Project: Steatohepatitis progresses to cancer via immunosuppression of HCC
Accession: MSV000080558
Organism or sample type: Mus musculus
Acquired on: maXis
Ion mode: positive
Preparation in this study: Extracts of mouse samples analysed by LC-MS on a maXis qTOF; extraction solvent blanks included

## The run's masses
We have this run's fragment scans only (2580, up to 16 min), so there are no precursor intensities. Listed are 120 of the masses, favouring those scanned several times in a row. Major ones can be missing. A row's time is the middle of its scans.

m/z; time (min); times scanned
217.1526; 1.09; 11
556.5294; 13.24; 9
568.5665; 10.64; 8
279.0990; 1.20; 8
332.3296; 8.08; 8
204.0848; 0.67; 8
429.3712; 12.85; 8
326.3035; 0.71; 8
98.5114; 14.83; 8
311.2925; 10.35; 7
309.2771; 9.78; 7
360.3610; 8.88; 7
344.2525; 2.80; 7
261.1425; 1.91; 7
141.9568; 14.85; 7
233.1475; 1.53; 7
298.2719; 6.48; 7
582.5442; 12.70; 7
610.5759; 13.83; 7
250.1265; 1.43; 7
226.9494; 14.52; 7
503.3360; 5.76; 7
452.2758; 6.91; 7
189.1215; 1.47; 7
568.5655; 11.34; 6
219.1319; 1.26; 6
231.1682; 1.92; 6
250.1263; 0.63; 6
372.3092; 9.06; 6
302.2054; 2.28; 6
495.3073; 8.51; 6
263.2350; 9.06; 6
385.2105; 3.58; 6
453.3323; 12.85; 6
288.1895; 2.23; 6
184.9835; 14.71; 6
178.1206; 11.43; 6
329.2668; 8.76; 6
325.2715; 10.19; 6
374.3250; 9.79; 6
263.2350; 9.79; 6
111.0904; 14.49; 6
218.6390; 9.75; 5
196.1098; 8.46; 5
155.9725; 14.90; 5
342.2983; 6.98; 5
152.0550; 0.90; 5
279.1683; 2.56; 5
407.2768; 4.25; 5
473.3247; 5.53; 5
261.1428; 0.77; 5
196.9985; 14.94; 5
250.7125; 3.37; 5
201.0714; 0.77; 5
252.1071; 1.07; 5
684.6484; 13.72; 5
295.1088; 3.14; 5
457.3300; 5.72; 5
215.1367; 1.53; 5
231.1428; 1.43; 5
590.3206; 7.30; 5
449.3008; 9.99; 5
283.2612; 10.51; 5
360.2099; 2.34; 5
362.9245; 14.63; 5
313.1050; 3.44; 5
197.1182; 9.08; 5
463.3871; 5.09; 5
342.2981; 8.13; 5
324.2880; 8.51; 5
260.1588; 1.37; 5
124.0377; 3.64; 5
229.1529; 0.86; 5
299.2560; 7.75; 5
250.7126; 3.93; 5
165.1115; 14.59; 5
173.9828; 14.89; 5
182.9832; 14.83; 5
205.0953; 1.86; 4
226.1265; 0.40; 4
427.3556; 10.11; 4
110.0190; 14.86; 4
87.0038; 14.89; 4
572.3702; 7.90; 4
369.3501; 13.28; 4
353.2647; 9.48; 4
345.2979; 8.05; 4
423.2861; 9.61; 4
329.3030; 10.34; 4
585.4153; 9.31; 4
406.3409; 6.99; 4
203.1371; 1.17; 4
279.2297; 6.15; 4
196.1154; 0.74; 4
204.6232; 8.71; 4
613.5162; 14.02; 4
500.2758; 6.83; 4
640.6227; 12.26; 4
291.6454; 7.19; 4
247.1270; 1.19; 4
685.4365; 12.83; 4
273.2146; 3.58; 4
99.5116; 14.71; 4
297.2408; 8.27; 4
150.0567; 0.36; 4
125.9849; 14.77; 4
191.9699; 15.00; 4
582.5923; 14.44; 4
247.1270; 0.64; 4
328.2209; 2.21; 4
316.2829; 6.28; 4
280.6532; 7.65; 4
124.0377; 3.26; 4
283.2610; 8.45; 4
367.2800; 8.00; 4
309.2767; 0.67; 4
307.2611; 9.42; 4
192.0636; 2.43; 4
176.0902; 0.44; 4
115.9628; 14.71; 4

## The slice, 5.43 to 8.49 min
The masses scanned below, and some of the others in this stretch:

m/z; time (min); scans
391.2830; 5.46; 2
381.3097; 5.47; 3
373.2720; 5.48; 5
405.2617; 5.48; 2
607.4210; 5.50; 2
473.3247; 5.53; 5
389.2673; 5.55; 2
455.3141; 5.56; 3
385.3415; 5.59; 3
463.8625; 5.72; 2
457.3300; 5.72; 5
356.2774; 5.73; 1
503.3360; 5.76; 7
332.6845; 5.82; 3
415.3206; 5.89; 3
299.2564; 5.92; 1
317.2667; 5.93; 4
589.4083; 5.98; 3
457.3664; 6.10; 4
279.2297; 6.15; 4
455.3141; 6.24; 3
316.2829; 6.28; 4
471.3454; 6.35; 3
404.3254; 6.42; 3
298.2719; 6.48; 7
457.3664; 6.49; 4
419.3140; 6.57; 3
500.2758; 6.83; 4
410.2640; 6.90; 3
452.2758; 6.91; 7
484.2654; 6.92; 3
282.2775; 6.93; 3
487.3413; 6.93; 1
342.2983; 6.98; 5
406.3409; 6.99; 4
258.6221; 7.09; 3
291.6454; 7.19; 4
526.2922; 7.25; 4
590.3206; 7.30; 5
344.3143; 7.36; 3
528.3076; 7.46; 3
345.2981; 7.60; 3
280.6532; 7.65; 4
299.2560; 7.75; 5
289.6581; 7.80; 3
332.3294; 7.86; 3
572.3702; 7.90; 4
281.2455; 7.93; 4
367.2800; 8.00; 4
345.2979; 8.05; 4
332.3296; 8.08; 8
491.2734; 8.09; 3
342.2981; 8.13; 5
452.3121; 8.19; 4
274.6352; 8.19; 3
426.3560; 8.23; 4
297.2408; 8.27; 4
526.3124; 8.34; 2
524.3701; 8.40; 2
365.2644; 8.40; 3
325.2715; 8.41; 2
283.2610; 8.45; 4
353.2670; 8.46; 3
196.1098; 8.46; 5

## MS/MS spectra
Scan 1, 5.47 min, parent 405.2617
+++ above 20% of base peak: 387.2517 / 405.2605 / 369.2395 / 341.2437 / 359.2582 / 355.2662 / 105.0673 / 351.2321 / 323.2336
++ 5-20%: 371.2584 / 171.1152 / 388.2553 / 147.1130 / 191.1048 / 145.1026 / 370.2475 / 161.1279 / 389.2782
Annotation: Precursor loses H2O to 387.2517, 2 H2O to 369.2395, CH2O2 + H2O to 341.2437. Assigned product ions: 387.2517 C24H35O4+, 369.2395 C24H33O3+, 359.2582 C23H35O3+, 341.2437 C23H33O2+. Ion C24H37O5+, likely [M+H]+ of C24H36O5; structure open. Confidence 0.72.

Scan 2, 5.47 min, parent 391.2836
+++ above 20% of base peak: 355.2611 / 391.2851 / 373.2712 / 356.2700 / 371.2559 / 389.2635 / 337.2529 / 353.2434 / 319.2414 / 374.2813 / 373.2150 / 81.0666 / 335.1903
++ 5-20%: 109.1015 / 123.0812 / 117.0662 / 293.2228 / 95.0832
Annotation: Precursor loses H2O to 373.2712, 2 H2O to 355.2611, 3 H2O to 337.2529. Assigned ions: 373.2712 C24H37O3+, 355.2611 C24H35O2+, 337.2529 C24H33O+. The ion is C24H39O4+.

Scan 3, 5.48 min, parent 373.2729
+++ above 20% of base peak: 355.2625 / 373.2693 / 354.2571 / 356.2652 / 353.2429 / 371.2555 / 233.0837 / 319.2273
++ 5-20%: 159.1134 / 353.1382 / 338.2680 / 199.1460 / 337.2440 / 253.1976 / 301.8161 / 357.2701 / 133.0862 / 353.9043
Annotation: Precursor loses H2O to 355.2625. Formula: undetermined. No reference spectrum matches.

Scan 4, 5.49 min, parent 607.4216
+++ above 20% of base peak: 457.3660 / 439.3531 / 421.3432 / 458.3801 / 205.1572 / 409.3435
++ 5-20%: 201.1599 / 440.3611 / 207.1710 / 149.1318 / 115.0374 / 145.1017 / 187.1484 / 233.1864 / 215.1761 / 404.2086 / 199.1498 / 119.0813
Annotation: Fragments: 457.3660 C30H49O3+, 439.3531 C30H47O2+, 409.3435 C29H45O+, 205.1572 C14H21O+. Ion C35H59O8+, likely [M+H]+ of C35H58O8; structure open. Confidence 0.88.

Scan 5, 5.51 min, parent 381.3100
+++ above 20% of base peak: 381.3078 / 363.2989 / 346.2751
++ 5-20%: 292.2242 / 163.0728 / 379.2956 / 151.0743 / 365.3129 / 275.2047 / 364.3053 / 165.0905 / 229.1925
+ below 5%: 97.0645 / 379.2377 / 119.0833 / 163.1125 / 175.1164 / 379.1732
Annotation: Precursor loses H2O to 363.2989. Ion formula probably C22H41N2O3+. A better scan would help confirm this. Confidence 0.79.

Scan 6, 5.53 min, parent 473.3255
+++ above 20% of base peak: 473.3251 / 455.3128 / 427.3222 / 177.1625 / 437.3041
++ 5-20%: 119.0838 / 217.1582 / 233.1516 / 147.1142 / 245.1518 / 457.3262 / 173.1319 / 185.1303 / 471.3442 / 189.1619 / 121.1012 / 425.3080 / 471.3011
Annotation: Precursor loses H2O to 455.3128, 2 H2O to 437.3041. Fragment formulas: 455.3128 C29H43O4+, 177.1625 C13H21+. Ion formula probably C29H45O5+. Confidence 0.82.

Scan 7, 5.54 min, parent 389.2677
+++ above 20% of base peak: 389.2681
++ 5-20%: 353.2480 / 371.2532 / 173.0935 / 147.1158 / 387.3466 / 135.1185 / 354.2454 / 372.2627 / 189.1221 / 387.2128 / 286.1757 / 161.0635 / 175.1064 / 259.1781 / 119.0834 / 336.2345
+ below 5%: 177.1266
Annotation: Precursor loses H2O to 371.2532. Fragment formulas: 371.2532 C24H35O3+, 173.0935 C12H13O+, 147.1158 C11H15+. The ion is C24H37O4+.

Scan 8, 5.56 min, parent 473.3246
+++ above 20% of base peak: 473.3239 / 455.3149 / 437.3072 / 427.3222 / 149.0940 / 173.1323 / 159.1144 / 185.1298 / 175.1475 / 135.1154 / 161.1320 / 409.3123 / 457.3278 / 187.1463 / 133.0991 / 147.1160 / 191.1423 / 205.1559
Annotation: Precursor loses H2O to 455.3149. Fragments: 455.3149 C29H43O4+, 173.1323 C13H17+, 149.0940 C10H13O+. Ion C29H45O5+, likely [M+H]+ of C29H44O5; structure open. Confidence 0.84.

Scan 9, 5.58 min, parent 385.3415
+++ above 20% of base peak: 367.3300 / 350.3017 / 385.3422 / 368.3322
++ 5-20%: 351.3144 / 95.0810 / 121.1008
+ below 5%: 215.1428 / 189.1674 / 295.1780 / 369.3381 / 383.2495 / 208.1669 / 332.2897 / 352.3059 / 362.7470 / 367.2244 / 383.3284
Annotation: Precursor loses H2O to 367.3300, H2O + NH3 to 350.3017. Assigned ions: 367.3300 C22H43N2O2+, 350.3017 C22H40NO2+, 121.1008 C9H13+. Ion C22H45N2O3+, likely [M+H]+ of C22H44N2O3; structure open. Confidence 0.70.

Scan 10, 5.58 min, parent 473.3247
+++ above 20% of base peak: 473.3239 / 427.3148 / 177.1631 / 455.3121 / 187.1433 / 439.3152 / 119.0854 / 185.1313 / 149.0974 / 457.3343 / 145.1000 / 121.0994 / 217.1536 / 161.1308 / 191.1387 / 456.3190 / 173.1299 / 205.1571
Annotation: Precursor loses H2O to 455.3121, CH2O2 to 427.3148. Assigned product ions: 455.3121 C29H43O4+, 427.3148 C28H43O3+, 177.1631 C13H21+. Ion C29H45O5+, likely [M+H]+ of C29H44O5; structure open. Confidence 0.81.

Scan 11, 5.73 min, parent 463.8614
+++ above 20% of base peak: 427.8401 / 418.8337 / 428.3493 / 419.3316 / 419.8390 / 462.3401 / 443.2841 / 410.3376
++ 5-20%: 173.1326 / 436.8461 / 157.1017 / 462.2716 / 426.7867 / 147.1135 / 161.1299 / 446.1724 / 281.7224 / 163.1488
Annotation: Precursor loses HCN to 436.8461, 2 H2O to 427.8401. Formula: undetermined. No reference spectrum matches.

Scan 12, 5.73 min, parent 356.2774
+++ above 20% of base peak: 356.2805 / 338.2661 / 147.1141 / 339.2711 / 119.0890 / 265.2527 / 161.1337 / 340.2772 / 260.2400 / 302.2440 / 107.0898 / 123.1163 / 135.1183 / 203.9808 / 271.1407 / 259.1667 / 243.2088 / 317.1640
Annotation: Precursor loses H2O to 338.2661, 3 H2O to 302.2440. Formula candidates: C20H38NO4+, score 0.79. The first would be C20H37NO4 as [M+H]+. Under C20H38NO4+: fragment formulas: 338.2661 C20H36NO3+, 265.2527 C18H33O+, 147.1141 C11H15+. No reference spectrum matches.

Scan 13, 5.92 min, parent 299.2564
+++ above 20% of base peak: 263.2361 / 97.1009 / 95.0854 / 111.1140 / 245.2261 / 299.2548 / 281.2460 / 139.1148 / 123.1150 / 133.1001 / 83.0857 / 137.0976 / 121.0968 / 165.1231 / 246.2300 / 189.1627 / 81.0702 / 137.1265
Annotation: Assigned ions: 263.2361 C18H31O+, 97.1009 C7H13+. The ion is C18H35O3+. Confidence 0.99.

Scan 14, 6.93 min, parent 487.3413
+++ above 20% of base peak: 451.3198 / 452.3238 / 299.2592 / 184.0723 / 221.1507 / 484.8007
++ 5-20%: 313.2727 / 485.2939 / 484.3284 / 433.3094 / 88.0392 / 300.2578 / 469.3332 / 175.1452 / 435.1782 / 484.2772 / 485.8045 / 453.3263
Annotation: Precursor loses 2 H2O to 451.3198, 3 H2O to 433.3094. Fragments with one fitting formula: 88.0392 C3H6NO2+. Formula: undetermined. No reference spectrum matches.

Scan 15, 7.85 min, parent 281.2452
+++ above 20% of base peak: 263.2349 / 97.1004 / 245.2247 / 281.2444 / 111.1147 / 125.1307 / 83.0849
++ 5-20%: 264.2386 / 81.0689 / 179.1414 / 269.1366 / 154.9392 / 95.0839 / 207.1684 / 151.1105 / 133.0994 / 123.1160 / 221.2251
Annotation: Assigned product ions: 263.2349 C18H31O+, 97.1004 C7H13+. The ion is C18H33O2+. Confidence 1.00.

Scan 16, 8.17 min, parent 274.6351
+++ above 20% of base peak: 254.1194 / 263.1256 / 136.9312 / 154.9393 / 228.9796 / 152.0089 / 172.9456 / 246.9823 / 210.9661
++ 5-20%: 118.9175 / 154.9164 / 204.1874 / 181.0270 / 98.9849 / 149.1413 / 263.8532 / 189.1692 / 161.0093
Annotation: Formula: undetermined. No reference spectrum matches.

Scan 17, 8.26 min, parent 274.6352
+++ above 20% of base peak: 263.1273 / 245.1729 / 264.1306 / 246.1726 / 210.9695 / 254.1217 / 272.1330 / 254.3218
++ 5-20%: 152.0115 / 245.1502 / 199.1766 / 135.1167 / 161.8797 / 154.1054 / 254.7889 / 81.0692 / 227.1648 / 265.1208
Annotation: Formula: undetermined. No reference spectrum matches.

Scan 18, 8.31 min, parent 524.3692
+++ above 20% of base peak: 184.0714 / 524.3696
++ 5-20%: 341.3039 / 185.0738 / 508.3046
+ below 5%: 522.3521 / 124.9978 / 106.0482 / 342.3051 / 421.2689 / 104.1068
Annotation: Level 3: LPC 18:0 | C26H54NO7P | [M+H]+. The spectrum gives chain length, not branching or attachment site.

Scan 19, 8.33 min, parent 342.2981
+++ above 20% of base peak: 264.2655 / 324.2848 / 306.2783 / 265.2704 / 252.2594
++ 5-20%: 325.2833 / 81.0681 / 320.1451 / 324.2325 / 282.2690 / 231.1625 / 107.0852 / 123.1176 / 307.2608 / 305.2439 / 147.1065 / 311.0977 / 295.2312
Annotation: Precursor loses H2O to 324.2848. Peaks explained: 324.2848 C20H38NO2+, 306.2783 C20H36NO+, 264.2655 C18H34N+. Tentatively the lipid Cer 20:1;O2 (C20H39NO3, [M+H]+). Confidence 0.58.

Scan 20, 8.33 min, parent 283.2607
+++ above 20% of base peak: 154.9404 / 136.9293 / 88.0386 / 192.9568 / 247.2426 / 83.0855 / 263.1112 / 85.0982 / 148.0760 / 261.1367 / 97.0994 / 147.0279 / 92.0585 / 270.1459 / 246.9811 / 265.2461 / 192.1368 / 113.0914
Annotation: The ion is C18H35O2+. A better scan would help confirm this. Some main peaks are unassigned, so the spectrum may be mixed.

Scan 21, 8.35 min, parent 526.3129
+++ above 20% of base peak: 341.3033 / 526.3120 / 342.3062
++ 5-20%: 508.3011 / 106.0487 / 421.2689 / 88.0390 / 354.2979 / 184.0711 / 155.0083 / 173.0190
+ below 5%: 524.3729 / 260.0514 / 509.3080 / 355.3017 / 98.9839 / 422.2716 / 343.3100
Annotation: Precursor loses H2O to 508.3011. Peaks explained: 508.3011 C24H47NO8P+, 341.3033 C21H41O3+. Likely the lipid LPS 18:0 (C24H48NO9P, [M+H]+). Confidence 0.77.

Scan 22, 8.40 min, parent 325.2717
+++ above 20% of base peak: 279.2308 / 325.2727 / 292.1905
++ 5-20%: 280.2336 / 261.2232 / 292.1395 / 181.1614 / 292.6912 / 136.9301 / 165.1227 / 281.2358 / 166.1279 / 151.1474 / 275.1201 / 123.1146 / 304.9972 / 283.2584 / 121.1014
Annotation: Precursor loses C2H6O to 279.2308. Fragments: 279.2308 C18H31O2+, 151.1474 C11H19+. Ion formula probably C20H37O3+.

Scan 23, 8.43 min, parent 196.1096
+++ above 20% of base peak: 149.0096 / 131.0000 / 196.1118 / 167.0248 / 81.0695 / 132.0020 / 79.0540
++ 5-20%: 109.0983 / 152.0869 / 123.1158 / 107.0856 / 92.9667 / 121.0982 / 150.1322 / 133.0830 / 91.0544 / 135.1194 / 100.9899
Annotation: Fragments with one fitting formula: 123.1158 C9H15+, 107.0856 C8H11+, 91.0544 C7H7+, 81.0695 C6H9+, 79.0540 C6H7+. Formula: undetermined. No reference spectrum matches.

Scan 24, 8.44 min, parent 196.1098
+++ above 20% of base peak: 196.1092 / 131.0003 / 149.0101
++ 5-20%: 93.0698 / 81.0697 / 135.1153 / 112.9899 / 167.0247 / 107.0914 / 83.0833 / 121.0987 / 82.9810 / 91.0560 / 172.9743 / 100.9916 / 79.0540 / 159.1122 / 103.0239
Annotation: Fragments with one fitting formula: 93.0698 C7H9+, 81.0697 C6H9+, 79.0540 C6H7+. Formula: undetermined. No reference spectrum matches.

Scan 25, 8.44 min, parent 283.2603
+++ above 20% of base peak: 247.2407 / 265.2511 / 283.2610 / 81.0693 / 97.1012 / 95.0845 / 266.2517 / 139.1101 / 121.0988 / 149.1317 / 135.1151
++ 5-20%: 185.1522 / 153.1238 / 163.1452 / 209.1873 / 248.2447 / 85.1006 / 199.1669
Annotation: The ion is C18H35O2+. Confidence 1.00.

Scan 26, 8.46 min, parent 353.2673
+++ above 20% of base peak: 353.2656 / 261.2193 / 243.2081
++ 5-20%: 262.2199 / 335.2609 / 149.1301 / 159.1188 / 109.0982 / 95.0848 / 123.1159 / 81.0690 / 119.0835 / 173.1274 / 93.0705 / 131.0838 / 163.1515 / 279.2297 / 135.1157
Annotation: Tentatively the lipid MG 18:3 (C21H36O4, [M+H]+). Confidence 0.52.

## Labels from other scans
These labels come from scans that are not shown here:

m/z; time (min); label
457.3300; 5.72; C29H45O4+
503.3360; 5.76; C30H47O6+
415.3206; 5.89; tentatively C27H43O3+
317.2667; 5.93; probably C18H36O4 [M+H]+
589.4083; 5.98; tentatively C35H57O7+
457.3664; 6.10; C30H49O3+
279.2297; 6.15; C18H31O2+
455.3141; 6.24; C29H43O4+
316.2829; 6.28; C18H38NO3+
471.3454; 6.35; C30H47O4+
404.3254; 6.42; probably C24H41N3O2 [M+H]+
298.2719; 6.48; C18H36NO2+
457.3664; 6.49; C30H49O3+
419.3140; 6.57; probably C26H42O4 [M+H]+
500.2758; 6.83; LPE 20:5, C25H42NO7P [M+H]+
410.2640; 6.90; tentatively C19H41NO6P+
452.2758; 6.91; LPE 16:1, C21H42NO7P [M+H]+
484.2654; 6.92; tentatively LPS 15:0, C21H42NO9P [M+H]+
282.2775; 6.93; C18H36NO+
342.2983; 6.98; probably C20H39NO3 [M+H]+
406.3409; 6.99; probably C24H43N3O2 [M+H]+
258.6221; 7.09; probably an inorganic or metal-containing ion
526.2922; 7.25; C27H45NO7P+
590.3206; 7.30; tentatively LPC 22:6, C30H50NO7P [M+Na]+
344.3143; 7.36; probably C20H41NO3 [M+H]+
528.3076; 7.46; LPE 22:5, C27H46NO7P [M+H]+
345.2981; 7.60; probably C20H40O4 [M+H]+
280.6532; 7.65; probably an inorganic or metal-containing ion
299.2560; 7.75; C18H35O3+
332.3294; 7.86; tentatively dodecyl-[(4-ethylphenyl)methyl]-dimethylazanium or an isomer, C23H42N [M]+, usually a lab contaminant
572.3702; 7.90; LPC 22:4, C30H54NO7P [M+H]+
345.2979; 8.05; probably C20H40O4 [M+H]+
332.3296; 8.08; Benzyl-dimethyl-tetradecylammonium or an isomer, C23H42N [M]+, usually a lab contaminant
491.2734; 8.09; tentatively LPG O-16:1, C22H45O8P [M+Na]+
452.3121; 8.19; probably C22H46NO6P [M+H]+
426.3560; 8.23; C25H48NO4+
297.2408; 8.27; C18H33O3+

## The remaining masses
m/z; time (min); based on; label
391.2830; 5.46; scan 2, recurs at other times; probably C24H39O4+ (perhaps background, or a peak's tail)
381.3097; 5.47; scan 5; tentatively C22H41N2O3+
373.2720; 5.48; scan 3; unknown
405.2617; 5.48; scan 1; probably C24H36O5 [M+H]+
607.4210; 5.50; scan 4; probably C35H58O8 [M+H]+
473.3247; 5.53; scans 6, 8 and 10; probably C29H44O5 [M+H]+
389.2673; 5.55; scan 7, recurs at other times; probably C24H37O4+ (perhaps background, or a peak's tail)
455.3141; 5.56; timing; probably [M+H-H2O]+ of the molecule that gives 473.3247 (C29H44O5)
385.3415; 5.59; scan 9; probably C22H44N2O3 [M+H]+
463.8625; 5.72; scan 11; unknown
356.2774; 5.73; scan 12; unknown
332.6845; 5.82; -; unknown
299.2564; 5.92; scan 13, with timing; probably [M+H-H2O]+ of the molecule that gives 317.2667 (C18H36O4)
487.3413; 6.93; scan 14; unknown
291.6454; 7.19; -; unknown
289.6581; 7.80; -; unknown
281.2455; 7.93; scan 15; C18H33O2+
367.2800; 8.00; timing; probably [M+Na]+ of the molecule that gives 345.2979 (C20H40O4)
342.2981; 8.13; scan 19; tentatively Cer 20:1;O2, C20H39NO3 [M+H]+
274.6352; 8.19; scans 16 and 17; unknown
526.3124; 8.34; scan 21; likely LPS 18:0, C24H48NO9P [M+H]+
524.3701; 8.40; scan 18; LPC 18:0, C26H54NO7P [M+H]+
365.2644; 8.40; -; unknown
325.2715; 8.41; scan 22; tentatively C20H37O3+
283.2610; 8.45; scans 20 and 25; probably C18H35O2+ (the spectrum may be mixed)
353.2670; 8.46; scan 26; tentatively MG 18:3, C21H36O4 [M+H]+
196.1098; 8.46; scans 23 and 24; unknown

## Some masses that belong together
- At 5.53 min, 2 masses probably come from one molecule, C29H44O5: 473.3247 [M+H]+ and 455.3141 [M+H-H2O]+.
- At 5.93 min, 2 masses probably come from one molecule, C18H36O4: 317.2667 [M+H]+ and 299.2564 [M+H-H2O]+.
- At 8.05 min, 2 masses probably come from one molecule, C20H40O4: 345.2979 [M+H]+ and 367.2800 [M+Na]+.